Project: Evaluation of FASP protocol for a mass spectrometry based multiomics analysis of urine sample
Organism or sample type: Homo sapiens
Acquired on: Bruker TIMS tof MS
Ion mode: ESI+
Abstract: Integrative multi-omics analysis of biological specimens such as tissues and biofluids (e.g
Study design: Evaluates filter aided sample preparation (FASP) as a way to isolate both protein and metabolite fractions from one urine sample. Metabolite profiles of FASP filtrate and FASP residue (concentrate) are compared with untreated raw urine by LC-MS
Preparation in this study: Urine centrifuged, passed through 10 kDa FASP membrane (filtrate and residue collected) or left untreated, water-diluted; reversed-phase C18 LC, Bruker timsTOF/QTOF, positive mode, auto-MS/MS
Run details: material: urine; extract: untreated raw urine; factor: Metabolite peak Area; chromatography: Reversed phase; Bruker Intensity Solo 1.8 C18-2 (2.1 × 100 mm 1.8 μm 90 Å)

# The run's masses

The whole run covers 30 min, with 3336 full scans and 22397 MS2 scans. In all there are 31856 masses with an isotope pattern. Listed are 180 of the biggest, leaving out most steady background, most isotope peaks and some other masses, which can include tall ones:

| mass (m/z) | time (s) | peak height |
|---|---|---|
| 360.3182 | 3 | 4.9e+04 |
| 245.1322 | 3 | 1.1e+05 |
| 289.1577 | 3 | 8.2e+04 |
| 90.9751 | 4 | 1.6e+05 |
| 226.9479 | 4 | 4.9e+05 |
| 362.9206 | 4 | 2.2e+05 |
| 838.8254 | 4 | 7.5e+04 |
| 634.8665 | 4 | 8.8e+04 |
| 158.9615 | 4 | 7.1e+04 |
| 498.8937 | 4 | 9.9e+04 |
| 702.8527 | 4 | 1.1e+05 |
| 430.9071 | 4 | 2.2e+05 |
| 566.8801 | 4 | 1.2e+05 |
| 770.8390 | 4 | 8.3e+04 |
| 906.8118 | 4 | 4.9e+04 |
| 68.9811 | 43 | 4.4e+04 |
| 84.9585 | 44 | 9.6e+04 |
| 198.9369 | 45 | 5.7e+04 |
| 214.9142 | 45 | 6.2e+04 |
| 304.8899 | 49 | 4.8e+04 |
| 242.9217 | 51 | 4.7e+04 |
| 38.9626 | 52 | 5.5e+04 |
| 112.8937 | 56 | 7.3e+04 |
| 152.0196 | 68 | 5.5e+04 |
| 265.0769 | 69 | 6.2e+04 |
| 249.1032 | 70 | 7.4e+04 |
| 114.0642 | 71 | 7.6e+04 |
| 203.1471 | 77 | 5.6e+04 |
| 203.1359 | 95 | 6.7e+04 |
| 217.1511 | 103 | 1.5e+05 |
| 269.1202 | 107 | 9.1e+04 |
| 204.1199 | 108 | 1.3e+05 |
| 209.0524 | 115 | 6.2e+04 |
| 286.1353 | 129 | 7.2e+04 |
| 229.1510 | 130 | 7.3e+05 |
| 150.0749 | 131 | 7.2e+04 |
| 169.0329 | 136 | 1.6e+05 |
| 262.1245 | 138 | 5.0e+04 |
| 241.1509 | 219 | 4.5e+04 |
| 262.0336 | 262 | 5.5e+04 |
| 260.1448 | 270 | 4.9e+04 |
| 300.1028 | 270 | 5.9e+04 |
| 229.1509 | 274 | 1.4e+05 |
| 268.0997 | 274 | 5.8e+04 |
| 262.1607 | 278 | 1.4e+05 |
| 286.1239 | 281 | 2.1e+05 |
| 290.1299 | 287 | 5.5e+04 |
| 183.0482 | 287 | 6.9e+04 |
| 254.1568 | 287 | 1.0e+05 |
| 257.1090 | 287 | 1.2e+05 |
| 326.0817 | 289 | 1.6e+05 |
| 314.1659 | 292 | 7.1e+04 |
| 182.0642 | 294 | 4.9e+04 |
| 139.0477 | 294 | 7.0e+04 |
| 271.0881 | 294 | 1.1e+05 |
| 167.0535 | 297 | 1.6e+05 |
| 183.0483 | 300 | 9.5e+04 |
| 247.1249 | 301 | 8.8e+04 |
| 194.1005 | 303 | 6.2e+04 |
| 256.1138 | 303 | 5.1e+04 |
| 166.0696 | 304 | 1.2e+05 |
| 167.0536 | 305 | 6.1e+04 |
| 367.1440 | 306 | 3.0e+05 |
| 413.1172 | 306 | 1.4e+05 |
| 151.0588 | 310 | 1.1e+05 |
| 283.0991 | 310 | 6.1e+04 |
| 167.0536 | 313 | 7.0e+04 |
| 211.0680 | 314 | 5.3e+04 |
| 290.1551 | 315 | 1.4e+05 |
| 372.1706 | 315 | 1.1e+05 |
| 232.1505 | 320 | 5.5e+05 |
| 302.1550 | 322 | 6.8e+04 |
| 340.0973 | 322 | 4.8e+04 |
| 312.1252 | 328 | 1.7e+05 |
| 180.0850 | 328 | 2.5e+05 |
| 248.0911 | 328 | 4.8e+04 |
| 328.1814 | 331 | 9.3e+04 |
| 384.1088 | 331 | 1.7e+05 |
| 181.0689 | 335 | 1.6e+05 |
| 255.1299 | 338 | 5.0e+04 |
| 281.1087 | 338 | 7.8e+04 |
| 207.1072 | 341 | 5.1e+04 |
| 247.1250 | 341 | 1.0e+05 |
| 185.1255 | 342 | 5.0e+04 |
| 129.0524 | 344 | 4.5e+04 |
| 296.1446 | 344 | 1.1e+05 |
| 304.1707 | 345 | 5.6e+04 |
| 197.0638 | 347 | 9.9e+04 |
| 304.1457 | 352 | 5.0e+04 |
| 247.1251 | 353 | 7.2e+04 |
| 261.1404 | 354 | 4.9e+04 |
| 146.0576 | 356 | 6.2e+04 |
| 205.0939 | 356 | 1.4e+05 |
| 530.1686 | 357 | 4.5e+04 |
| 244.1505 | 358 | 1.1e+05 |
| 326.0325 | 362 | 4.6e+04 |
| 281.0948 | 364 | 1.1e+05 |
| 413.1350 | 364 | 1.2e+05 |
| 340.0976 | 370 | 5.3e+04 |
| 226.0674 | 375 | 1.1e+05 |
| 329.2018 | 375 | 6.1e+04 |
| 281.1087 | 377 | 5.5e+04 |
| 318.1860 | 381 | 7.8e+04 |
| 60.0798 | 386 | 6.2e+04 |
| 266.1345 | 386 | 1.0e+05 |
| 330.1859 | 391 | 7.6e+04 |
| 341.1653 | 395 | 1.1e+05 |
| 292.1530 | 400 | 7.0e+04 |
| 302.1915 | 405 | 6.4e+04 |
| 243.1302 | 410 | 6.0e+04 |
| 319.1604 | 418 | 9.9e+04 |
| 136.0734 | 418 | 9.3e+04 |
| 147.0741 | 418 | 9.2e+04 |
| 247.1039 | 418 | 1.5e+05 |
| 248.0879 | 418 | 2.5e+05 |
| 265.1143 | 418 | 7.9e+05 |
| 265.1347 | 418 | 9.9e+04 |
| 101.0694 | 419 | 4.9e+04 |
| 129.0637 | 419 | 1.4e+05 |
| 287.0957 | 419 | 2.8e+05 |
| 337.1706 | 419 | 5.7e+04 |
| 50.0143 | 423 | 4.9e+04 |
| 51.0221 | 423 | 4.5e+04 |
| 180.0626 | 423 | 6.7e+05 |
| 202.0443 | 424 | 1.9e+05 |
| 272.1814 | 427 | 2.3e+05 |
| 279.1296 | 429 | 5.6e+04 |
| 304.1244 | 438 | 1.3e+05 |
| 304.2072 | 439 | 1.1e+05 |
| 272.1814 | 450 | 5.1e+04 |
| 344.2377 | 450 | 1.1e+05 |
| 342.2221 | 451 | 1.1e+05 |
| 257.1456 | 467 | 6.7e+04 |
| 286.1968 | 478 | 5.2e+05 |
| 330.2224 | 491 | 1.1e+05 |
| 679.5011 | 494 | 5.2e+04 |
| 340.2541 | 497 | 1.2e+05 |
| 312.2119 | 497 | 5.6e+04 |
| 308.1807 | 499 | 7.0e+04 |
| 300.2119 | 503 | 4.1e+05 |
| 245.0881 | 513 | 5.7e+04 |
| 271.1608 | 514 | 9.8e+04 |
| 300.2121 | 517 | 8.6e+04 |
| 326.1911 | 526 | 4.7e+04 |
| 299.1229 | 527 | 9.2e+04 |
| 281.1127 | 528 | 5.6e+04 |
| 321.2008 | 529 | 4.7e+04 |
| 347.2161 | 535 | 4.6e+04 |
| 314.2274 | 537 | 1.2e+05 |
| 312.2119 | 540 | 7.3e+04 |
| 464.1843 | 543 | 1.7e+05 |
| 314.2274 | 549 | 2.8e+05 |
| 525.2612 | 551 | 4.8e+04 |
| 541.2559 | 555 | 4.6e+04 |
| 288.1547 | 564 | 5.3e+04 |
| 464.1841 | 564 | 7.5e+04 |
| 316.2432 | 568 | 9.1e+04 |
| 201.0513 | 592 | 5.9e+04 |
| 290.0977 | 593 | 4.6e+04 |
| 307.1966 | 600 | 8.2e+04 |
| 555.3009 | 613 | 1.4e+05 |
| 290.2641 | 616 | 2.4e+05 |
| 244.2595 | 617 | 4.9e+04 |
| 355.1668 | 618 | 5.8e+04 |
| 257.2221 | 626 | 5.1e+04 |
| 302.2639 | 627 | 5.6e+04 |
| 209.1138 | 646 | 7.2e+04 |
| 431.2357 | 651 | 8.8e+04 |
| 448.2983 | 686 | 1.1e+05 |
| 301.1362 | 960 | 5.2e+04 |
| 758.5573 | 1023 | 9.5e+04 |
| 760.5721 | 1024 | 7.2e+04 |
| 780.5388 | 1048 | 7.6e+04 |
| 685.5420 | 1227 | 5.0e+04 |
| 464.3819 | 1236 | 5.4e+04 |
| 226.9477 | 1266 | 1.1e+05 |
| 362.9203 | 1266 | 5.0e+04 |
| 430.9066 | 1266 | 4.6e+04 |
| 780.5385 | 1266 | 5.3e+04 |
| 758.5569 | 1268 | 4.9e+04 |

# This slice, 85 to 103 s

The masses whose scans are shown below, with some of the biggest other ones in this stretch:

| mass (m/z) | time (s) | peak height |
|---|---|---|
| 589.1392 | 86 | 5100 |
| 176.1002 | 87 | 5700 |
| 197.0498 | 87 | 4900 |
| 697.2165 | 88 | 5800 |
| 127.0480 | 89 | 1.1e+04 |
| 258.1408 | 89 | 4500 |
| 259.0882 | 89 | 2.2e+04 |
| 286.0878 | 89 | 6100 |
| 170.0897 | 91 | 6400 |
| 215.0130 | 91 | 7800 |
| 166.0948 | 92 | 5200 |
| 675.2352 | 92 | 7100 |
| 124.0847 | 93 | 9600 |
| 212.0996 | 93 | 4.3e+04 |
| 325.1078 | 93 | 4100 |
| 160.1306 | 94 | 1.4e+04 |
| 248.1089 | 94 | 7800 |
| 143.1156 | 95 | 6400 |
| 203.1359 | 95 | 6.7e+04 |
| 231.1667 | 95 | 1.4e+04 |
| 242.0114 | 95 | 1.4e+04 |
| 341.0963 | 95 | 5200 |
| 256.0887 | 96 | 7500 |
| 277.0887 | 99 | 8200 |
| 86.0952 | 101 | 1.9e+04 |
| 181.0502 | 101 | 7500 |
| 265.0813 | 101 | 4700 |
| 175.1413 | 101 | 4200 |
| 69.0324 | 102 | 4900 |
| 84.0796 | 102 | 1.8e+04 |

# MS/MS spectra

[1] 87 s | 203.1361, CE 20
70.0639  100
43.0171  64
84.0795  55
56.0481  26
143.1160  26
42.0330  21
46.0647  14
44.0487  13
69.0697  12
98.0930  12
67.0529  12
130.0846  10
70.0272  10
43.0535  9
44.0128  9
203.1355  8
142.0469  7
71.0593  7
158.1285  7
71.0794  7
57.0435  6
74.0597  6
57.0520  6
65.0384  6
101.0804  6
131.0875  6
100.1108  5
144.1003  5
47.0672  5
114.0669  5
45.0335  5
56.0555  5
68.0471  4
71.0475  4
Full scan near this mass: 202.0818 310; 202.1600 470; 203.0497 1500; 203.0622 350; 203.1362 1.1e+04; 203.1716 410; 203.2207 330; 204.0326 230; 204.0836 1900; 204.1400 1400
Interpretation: Ion C9H19N2O3+, likely [M+H]+ of C9H18N2O3; structure open. Confidence 0.92. Likely class: Carboxylic acids and derivatives. A better scan would help confirm this.
Chance of each structure for C9H18N2O3 [M+H]+:
  19% N2-acetyl,N6-methyllysine, CNCCCCC(NC(C)=O)C(=O)O
  81% other
Assigned peaks:
  42.0330 = C2H4N+
  43.0171 = C2H3O+
  43.0535 = C3H7+
  44.0128 = CH2NO+
  44.0487 = C2H6N+
  45.0335 = C2H5O+
  46.0647 = C2H8N+
  56.0481 = C3H6N+
  57.0435 = C2H5N2+
  65.0384 = C5H5+
  67.0529 = C5H7+
  69.0697 = C5H9+
  70.0272 = C3H4NO+
  70.0639 = C4H8N+
  71.0475 = C4H7O+
  71.0593 = C3H7N2+
  74.0597 = C3H8NO+
  84.0795 = C5H10N+
  100.1108 = C6H14N+
  130.0846 = C6H12NO2+ (loss of C3H7NO)
  143.1160 = C7H15N2O+ (loss of C2H4O2)
  144.1003 = C7H14NO2+ (loss of C2H5NO)

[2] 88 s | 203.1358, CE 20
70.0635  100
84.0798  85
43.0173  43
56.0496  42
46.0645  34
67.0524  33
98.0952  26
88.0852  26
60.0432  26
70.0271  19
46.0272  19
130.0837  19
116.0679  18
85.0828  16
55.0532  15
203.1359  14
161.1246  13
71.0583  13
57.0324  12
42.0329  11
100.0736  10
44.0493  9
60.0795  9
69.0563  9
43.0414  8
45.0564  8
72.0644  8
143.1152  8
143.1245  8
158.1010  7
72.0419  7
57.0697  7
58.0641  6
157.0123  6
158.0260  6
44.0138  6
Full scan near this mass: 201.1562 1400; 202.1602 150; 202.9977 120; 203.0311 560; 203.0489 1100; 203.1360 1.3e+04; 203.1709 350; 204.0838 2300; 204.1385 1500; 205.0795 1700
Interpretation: Ion C9H19N2O3+, likely [M+H]+ of C9H18N2O3; structure open. Confidence 0.95. Likely class: Carboxylic acids and derivatives.
Chance of each structure for C9H18N2O3 [M+H]+:
  21% N2-acetyl,N6-methyllysine, CNCCCCC(NC(C)=O)C(=O)O
  79% other
Assigned peaks:
  42.0329 = C2H4N+
  43.0173 = C2H3O+
  44.0138 = CH2NO+
  44.0493 = C2H6N+
  46.0272 = CH4NO+
  46.0645 = C2H8N+
  55.0532 = C4H7+
  56.0496 = C3H6N+
  57.0324 = C3H5O+
  57.0697 = C4H9+
  58.0641 = C3H8N+
  60.0432 = C2H6NO+
  60.0795 = C3H10N+
  67.0524 = C5H7+
  70.0271 = C3H4NO+
  70.0635 = C4H8N+
  71.0583 = C3H7N2+
  84.0798 = C5H10N+
  98.0952 = C6H12N+
  100.0736 = C5H10NO+
  203.1359 = C9H19N2O3+ (precursor)

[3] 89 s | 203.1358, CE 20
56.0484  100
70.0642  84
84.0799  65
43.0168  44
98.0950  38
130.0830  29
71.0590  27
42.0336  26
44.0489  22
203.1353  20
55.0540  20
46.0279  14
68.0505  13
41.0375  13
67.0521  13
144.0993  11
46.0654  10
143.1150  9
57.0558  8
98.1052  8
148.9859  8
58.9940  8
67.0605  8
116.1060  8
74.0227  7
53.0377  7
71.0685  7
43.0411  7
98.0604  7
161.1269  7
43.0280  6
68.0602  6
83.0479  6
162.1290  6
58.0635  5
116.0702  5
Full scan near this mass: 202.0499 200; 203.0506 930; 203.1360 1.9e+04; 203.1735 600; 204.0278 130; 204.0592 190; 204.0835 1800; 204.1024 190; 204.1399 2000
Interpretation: Ion C9H19N2O3+, likely [M+H]+ of C9H18N2O3; structure open. Confidence 0.95.
Chance of each structure for C9H18N2O3 [M+H]+:
  21% N2-acetyl,N6-methyllysine, CNCCCCC(NC(C)=O)C(=O)O
  79% other
Assigned peaks:
  41.0375 = C3H5+
  42.0336 = C2H4N+
  43.0168 = C2H3O+
  44.0489 = C2H6N+
  46.0279 = CH4NO+
  46.0654 = C2H8N+
  53.0377 = C4H5+
  55.0540 = C4H7+
  56.0484 = C3H6N+
  58.0635 = C3H8N+
  67.0521 = C5H7+
  68.0505 = C4H6N+
  70.0642 = C4H8N+
  71.0590 = C3H7N2+
  74.0227 = C2H4NO2+
  83.0479 = C5H7O+
  84.0799 = C5H10N+
  98.0604 = C5H8NO+
  98.0950 = C6H12N+
  116.0702 = C5H10NO2+ (loss of C4H9NO)
  116.1060 = C6H14NO+ (loss of C3H5NO2)
  144.0993 = C7H14NO2+ (loss of C2H5NO)
  161.1269 = C7H17N2O2+ (loss of C2H2O)

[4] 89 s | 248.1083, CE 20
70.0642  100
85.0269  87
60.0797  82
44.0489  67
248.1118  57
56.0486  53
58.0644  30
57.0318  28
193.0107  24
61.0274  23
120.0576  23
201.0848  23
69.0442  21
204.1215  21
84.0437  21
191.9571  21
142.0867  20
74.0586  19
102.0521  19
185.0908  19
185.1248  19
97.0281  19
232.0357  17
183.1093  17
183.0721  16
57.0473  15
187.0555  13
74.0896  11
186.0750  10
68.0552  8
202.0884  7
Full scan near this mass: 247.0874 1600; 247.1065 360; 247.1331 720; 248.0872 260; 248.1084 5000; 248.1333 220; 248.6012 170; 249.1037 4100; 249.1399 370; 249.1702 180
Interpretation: Ion formula probably C10H18NO6+. A better scan would help confirm this. Confidence 0.78.
Assigned peaks:
  44.0489 = C2H6N+
  56.0486 = C3H6N+
  57.0318 = C3H5O+
  58.0644 = C3H8N+
  60.0797 = C3H10N+
  61.0274 = C2H5O2+
  70.0642 = C4H8N+
  74.0586 = C3H8NO+
  84.0437 = C4H6NO+
  85.0269 = C4H5O2+
  97.0281 = C5H5O2+
  142.0867 = C7H12NO2+
  186.0750 = C8H12NO4+ (loss of C2H6O2)
  204.1215 = C9H18NO4+ (loss of CO2)
  248.1118 = C10H18NO6+ (precursor)

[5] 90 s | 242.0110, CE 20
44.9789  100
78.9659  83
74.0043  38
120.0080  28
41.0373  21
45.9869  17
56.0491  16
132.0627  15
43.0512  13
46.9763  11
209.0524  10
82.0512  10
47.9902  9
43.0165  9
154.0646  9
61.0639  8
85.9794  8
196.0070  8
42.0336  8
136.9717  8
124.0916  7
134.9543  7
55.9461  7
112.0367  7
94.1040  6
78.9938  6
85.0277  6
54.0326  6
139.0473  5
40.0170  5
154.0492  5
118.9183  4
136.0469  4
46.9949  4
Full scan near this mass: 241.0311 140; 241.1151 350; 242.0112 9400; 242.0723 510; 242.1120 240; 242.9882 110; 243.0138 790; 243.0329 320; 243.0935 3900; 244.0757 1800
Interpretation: Ion C6H12NO5S2+, likely [M+H]+ of C6H11NO5S2; structure open. Confidence 0.85. Likely class: Carboxylic acids and derivatives. A better scan would help confirm this.
Chance of each structure for C6H11NO5S2 [M+H]+:
  27% 3-Mercaptolactate-cysteine disulfide, NC(CSSCC(O)C(=O)O)C(=O)O
  73% other
Assigned peaks:
  40.0170 = C2H2N+
  41.0373 = C3H5+
  42.0336 = C2H4N+
  43.0165 = C2H3O+
  44.9789 = CHS+
  46.9949 = CH3S+
  54.0326 = C3H4N+
  56.0491 = C3H6N+
  61.0639 = C3H9O+
  74.0043 = C2H4NS+
  78.9659 = CH3S2+
  85.0277 = C4H5O2+
  136.9717 = C3H5O2S2+
  196.0070 = C5H10NO3S2+ (loss of CH2O2)

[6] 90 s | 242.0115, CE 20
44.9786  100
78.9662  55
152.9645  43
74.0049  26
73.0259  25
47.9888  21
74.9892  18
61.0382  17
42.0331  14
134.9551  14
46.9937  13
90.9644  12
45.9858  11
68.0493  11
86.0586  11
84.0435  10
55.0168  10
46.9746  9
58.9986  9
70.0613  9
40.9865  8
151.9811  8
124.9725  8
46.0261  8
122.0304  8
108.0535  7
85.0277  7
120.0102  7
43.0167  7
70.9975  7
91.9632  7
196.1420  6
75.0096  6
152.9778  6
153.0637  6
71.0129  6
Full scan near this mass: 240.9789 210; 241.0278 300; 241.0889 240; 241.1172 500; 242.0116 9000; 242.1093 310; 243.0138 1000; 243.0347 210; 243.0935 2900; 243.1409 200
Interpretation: Ion C6H12NO5S2+, likely [M+H]+ of C6H11NO5S2; structure open. Confidence 0.85. Likely class: Carboxylic acids and derivatives. A better scan would help confirm this.
Chance of each structure for C6H11NO5S2 [M+H]+:
  27% 3-Mercaptolactate-cysteine disulfide, NC(CSSCC(O)C(=O)O)C(=O)O
  73% other
Assigned peaks:
  42.0331 = C2H4N+
  43.0167 = C2H3O+
  44.9786 = CHS+
  46.9937 = CH3S+
  55.0168 = C3H3O+
  68.0493 = C4H6N+
  71.0129 = C3H3O2+
  74.0049 = C2H4NS+
  74.9892 = C2H3OS+
  78.9662 = CH3S2+
  84.0435 = C4H6NO+
  85.0277 = C4H5O2+
  86.0586 = C4H8NO+
  91.9632 = CH2NS2+
  120.0102 = C3H6NO2S+
  124.9725 = C2H5O2S2+
  134.9551 = C3H3O2S2+

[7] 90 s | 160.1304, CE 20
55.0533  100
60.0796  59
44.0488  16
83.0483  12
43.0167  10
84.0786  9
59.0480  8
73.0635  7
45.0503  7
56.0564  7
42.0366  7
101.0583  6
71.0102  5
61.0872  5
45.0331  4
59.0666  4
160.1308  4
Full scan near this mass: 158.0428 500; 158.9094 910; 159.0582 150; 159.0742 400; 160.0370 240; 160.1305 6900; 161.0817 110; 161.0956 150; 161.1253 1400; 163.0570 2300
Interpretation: Ion formula probably C8H18NO2+. Confidence 0.76.
Assigned peaks:
  43.0167 = C2H3O+
  44.0488 = C2H6N+
  45.0331 = C2H5O+
  55.0533 = C4H7+
  59.0480 = C3H7O+
  60.0796 = C3H10N+
  73.0635 = C4H9O+ (loss of C4H9NO)
  83.0483 = C5H7O+
  84.0786 = C5H10N+ (loss of C3H8O2)
  101.0583 = C5H9O2+ (loss of C3H9N)
  160.1308 = C8H18NO2+ (precursor)

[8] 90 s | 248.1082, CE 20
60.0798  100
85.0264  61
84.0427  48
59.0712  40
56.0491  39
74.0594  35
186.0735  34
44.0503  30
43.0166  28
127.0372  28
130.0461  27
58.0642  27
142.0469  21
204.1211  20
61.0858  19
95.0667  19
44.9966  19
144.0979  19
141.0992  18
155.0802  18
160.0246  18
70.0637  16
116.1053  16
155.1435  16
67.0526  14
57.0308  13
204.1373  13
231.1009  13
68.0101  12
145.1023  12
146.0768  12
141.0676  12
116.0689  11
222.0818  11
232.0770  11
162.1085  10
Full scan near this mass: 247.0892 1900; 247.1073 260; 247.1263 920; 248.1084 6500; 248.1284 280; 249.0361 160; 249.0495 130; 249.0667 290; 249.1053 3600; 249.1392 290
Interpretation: Ion formula probably C10H18NO6+. A better scan would help confirm this. Confidence 0.71.
Assigned peaks:
  43.0166 = C2H3O+
  44.0503 = C2H6N+
  44.9966 = CHO2+
  56.0491 = C3H6N+
  58.0642 = C3H8N+
  60.0798 = C3H10N+
  67.0526 = C5H7+
  70.0637 = C4H8N+
  74.0594 = C3H8NO+
  84.0427 = C4H6NO+
  85.0264 = C4H5O2+
  116.0689 = C5H10NO2+
  116.1053 = C6H14NO+
  127.0372 = C6H7O3+
  160.0246 = C5H6NO5+ (loss of C5H12O)
  186.0735 = C8H12NO4+ (loss of C2H6O2)
  204.1211 = C9H18NO4+ (loss of CO2)

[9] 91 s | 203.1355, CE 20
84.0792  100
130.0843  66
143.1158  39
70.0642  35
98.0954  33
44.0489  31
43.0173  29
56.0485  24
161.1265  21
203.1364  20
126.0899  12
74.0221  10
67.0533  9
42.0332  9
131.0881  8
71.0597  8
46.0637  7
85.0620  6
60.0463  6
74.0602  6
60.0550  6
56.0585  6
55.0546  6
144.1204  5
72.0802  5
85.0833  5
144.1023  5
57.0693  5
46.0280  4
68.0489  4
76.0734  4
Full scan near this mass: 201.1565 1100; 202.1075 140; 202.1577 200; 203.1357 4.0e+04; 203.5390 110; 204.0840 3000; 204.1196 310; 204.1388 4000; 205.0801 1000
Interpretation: Ion C9H19N2O3+, likely [M+H]+ of C9H18N2O3; structure open. Confidence 0.98.
Chance of each structure for C9H18N2O3 [M+H]+:
  21% N2-acetyl,N6-methyllysine, CNCCCCC(NC(C)=O)C(=O)O
  79% other
Assigned peaks:
  42.0332 = C2H4N+
  43.0173 = C2H3O+
  44.0489 = C2H6N+
  46.0280 = CH4NO+
  46.0637 = C2H8N+
  55.0546 = C4H7+
  56.0485 = C3H6N+
  57.0693 = C4H9+
  67.0533 = C5H7+
  68.0489 = C4H6N+
  70.0642 = C4H8N+
  71.0597 = C3H7N2+
  72.0802 = C4H10N+
  74.0221 = C2H4NO2+
  74.0602 = C3H8NO+
  76.0734 = C3H10NO+
  84.0792 = C5H10N+
  98.0954 = C6H12N+
  126.0899 = C7H12NO+ (loss of C2H7NO2)
  130.0843 = C6H12NO2+ (loss of C3H7NO)
  143.1158 = C7H15N2O+ (loss of C2H4O2)
  144.1023 = C7H14NO2+ (loss of C2H5NO)
  161.1265 = C7H17N2O2+ (loss of C2H2O)
  203.1364 = C9H19N2O3+ (precursor)

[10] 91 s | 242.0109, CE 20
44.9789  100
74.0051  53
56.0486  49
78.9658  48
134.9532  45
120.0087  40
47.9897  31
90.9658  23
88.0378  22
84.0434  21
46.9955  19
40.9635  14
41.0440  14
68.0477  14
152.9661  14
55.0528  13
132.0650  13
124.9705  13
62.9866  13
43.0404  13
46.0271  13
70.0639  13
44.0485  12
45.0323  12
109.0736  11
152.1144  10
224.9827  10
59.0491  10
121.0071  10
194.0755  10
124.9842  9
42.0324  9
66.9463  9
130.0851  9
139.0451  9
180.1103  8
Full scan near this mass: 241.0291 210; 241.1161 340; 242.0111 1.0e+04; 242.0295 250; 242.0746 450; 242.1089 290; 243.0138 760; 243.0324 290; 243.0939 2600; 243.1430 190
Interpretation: Ion C6H12NO5S2+, likely [M+H]+ of C6H11NO5S2; structure open. A better scan would help confirm this. Confidence 0.79.
Chance of each structure for C6H11NO5S2 [M+H]+:
  24% 3-Mercaptolactate-cysteine disulfide, NC(CSSCC(O)C(=O)O)C(=O)O
  76% other
Assigned peaks:
  42.0324 = C2H4N+
  44.0485 = C2H6N+
  44.9789 = CHS+
  45.0323 = C2H5O+
  46.0271 = CH4NO+
  46.9955 = CH3S+
  55.0528 = C4H7+
  56.0486 = C3H6N+
  59.0491 = C3H7O+
  68.0477 = C4H6N+
  70.0639 = C4H8N+
  74.0051 = C2H4NS+
  78.9658 = CH3S2+
  84.0434 = C4H6NO+
  88.0378 = C3H6NO2+
  90.9658 = C2H3S2+
  130.0851 = C6H12NO2+
  132.0650 = C5H10NO3+
  152.9661 = C3H5O3S2+ (loss of C3H7NO2)

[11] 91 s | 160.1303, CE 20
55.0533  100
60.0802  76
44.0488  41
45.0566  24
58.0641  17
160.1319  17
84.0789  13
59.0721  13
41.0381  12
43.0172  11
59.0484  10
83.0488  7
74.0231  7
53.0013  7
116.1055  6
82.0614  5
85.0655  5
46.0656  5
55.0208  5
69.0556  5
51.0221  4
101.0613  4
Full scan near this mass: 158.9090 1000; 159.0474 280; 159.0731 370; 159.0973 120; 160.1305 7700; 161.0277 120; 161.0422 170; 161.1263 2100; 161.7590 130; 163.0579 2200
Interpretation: Composition C8H18NO2+; not identified further. Confidence 1.00.
Assigned peaks:
  41.0381 = C3H5+
  43.0172 = C2H3O+
  44.0488 = C2H6N+
  46.0656 = C2H8N+
  51.0221 = C4H3+
  53.0013 = C3HO+
  55.0533 = C4H7+
  58.0641 = C3H8N+
  59.0484 = C3H7O+
  60.0802 = C3H10N+
  74.0231 = C2H4NO2+ (loss of C6H14)
  83.0488 = C5H7O+
  84.0789 = C5H10N+ (loss of C3H8O2)
  85.0655 = C5H9O+ (loss of C3H9NO)
  116.1055 = C6H14NO+ (loss of C2H4O)
  160.1319 = C8H18NO2+ (precursor)

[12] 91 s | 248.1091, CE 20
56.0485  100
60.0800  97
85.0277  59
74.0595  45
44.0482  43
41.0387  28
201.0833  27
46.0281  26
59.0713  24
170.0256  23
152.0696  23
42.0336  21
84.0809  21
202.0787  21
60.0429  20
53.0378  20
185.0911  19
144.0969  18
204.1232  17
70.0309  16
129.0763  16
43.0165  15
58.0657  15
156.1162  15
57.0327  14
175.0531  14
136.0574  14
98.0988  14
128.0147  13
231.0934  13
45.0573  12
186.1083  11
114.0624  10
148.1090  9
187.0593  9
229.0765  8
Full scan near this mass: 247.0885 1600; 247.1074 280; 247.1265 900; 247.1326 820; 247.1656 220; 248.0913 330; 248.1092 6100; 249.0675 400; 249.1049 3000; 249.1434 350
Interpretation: Ion formula probably C10H18NO6+. A better scan would help confirm this. Confidence 0.76.
Assigned peaks:
  41.0387 = C3H5+
  42.0336 = C2H4N+
  43.0165 = C2H3O+
  44.0482 = C2H6N+
  46.0281 = CH4NO+
  53.0378 = C4H5+
  56.0485 = C3H6N+
  57.0327 = C3H5O+
  58.0657 = C3H8N+
  60.0429 = C2H6NO+
  60.0800 = C3H10N+
  74.0595 = C3H8NO+
  84.0809 = C5H10N+
  85.0277 = C4H5O2+
  152.0696 = C8H10NO2+
  187.0593 = C8H11O5+ (loss of C2H7NO)
  204.1232 = C9H18NO4+ (loss of CO2)

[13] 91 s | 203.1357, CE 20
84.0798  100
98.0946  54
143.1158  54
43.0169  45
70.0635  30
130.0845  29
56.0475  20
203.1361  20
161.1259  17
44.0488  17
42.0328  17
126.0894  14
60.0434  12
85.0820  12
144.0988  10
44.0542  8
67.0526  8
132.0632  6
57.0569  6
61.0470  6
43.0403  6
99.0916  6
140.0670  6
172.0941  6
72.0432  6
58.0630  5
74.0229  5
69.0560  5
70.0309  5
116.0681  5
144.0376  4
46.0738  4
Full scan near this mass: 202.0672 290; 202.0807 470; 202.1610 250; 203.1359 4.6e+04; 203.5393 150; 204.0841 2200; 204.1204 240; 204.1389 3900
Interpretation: Ion C9H19N2O3+, likely [M+H]+ of C9H18N2O3; structure open. Confidence 0.97. Likely class: Carboxylic acids and derivatives.
Chance of each structure for C9H18N2O3 [M+H]+:
  21% N2-acetyl,N6-methyllysine, CNCCCCC(NC(C)=O)C(=O)O
  79% other
Assigned peaks:
  42.0328 = C2H4N+
  43.0169 = C2H3O+
  44.0488 = C2H6N+
  56.0475 = C3H6N+
  58.0630 = C3H8N+
  60.0434 = C2H6NO+
  67.0526 = C5H7+
  70.0635 = C4H8N+
  72.0432 = C3H6NO+
  74.0229 = C2H4NO2+
  84.0798 = C5H10N+
  98.0946 = C6H12N+
  99.0916 = C5H11N2+
  116.0681 = C5H10NO2+ (loss of C4H9NO)
  126.0894 = C7H12NO+ (loss of C2H7NO2)
  130.0845 = C6H12NO2+ (loss of C3H7NO)
  132.0632 = C5H10NO3+ (loss of C4H9N)
  143.1158 = C7H15N2O+ (loss of C2H4O2)
  161.1259 = C7H17N2O2+ (loss of C2H2O)
  172.0941 = C8H14NO3+ (loss of CH5N)
  203.1361 = C9H19N2O3+ (precursor)

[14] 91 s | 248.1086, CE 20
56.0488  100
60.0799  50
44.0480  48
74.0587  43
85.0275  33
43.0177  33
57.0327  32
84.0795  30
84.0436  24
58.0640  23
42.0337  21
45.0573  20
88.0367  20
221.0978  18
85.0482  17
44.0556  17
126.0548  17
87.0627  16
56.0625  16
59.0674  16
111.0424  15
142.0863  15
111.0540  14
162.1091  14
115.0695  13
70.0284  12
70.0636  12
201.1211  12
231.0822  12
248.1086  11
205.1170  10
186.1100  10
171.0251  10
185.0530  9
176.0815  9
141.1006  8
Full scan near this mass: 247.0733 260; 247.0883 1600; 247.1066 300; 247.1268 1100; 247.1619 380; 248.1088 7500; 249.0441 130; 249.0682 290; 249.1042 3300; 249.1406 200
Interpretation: Ion formula probably C10H18NO6+. A better scan would help confirm this. Confidence 0.75.
Assigned peaks:
  42.0337 = C2H4N+
  43.0177 = C2H3O+
  44.0480 = C2H6N+
  56.0488 = C3H6N+
  57.0327 = C3H5O+
  58.0640 = C3H8N+
  60.0799 = C3H10N+
  70.0284 = C3H4NO+
  70.0636 = C4H8N+
  74.0587 = C3H8NO+
  84.0436 = C4H6NO+
  84.0795 = C5H10N+
  85.0275 = C4H5O2+
  111.0424 = C6H7O2+
  126.0548 = C6H8NO2+
  142.0863 = C7H12NO2+
  186.1100 = C9H16NO3+ (loss of CH2O3)

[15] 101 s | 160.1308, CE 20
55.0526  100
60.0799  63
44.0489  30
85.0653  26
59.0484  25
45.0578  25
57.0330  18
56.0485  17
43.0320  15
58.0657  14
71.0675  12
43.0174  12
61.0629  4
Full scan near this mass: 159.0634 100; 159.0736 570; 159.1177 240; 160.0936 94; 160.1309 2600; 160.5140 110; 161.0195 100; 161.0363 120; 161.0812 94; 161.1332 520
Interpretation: Composition C8H18NO2+; not identified further. Confidence 1.00.
Assigned peaks:
  43.0174 = C2H3O+
  44.0489 = C2H6N+
  55.0526 = C4H7+
  56.0485 = C3H6N+
  57.0330 = C3H5O+
  58.0657 = C3H8N+
  59.0484 = C3H7O+
  60.0799 = C3H10N+
  61.0629 = C3H9O+ (loss of C5H9NO)
  85.0653 = C5H9O+ (loss of C3H9NO)

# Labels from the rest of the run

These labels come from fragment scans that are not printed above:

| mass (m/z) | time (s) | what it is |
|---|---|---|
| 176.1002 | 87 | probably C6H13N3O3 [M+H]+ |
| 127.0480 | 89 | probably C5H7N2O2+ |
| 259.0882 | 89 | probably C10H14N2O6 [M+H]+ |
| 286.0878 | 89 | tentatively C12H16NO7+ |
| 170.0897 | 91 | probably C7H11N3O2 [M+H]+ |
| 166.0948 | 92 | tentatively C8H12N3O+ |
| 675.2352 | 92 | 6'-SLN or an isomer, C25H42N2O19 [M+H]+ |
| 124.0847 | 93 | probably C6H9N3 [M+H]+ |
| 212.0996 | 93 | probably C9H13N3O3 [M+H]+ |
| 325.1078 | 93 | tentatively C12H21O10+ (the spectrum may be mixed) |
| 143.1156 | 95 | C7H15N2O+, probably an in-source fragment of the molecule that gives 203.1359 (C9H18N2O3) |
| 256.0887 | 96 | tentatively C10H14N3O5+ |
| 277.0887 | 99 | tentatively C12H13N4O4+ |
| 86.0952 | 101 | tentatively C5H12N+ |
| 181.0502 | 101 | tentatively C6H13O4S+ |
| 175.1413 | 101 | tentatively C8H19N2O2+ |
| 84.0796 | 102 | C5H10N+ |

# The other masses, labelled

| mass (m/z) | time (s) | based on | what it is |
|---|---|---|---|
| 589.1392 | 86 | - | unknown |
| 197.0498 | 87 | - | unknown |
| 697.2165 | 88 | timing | probably [M+Na]+ of the molecule that gives 675.2352 (6'-SLN or an isomer) |
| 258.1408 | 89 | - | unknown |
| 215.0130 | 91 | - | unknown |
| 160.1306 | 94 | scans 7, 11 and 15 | tentatively C8H18NO2+ |
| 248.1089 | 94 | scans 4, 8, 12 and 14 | tentatively C10H18NO6+ |
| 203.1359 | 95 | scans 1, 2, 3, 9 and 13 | probably C9H18N2O3 [M+H]+ |
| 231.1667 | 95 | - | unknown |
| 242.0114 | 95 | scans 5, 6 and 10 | probably C6H11NO5S2 [M+H]+ |
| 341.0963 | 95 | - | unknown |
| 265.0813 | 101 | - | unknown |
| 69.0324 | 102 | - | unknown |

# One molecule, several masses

- At 92 s, 2 masses probably come from one molecule, 6'-SLN or an isomer (C25H42N2O19): 675.2352 [M+H]+ and 697.2165 [M+Na]+.
- At 95 s, 2 masses probably come from one molecule, C9H18N2O3: 203.1359 [M+H]+ and 143.1156 fragment.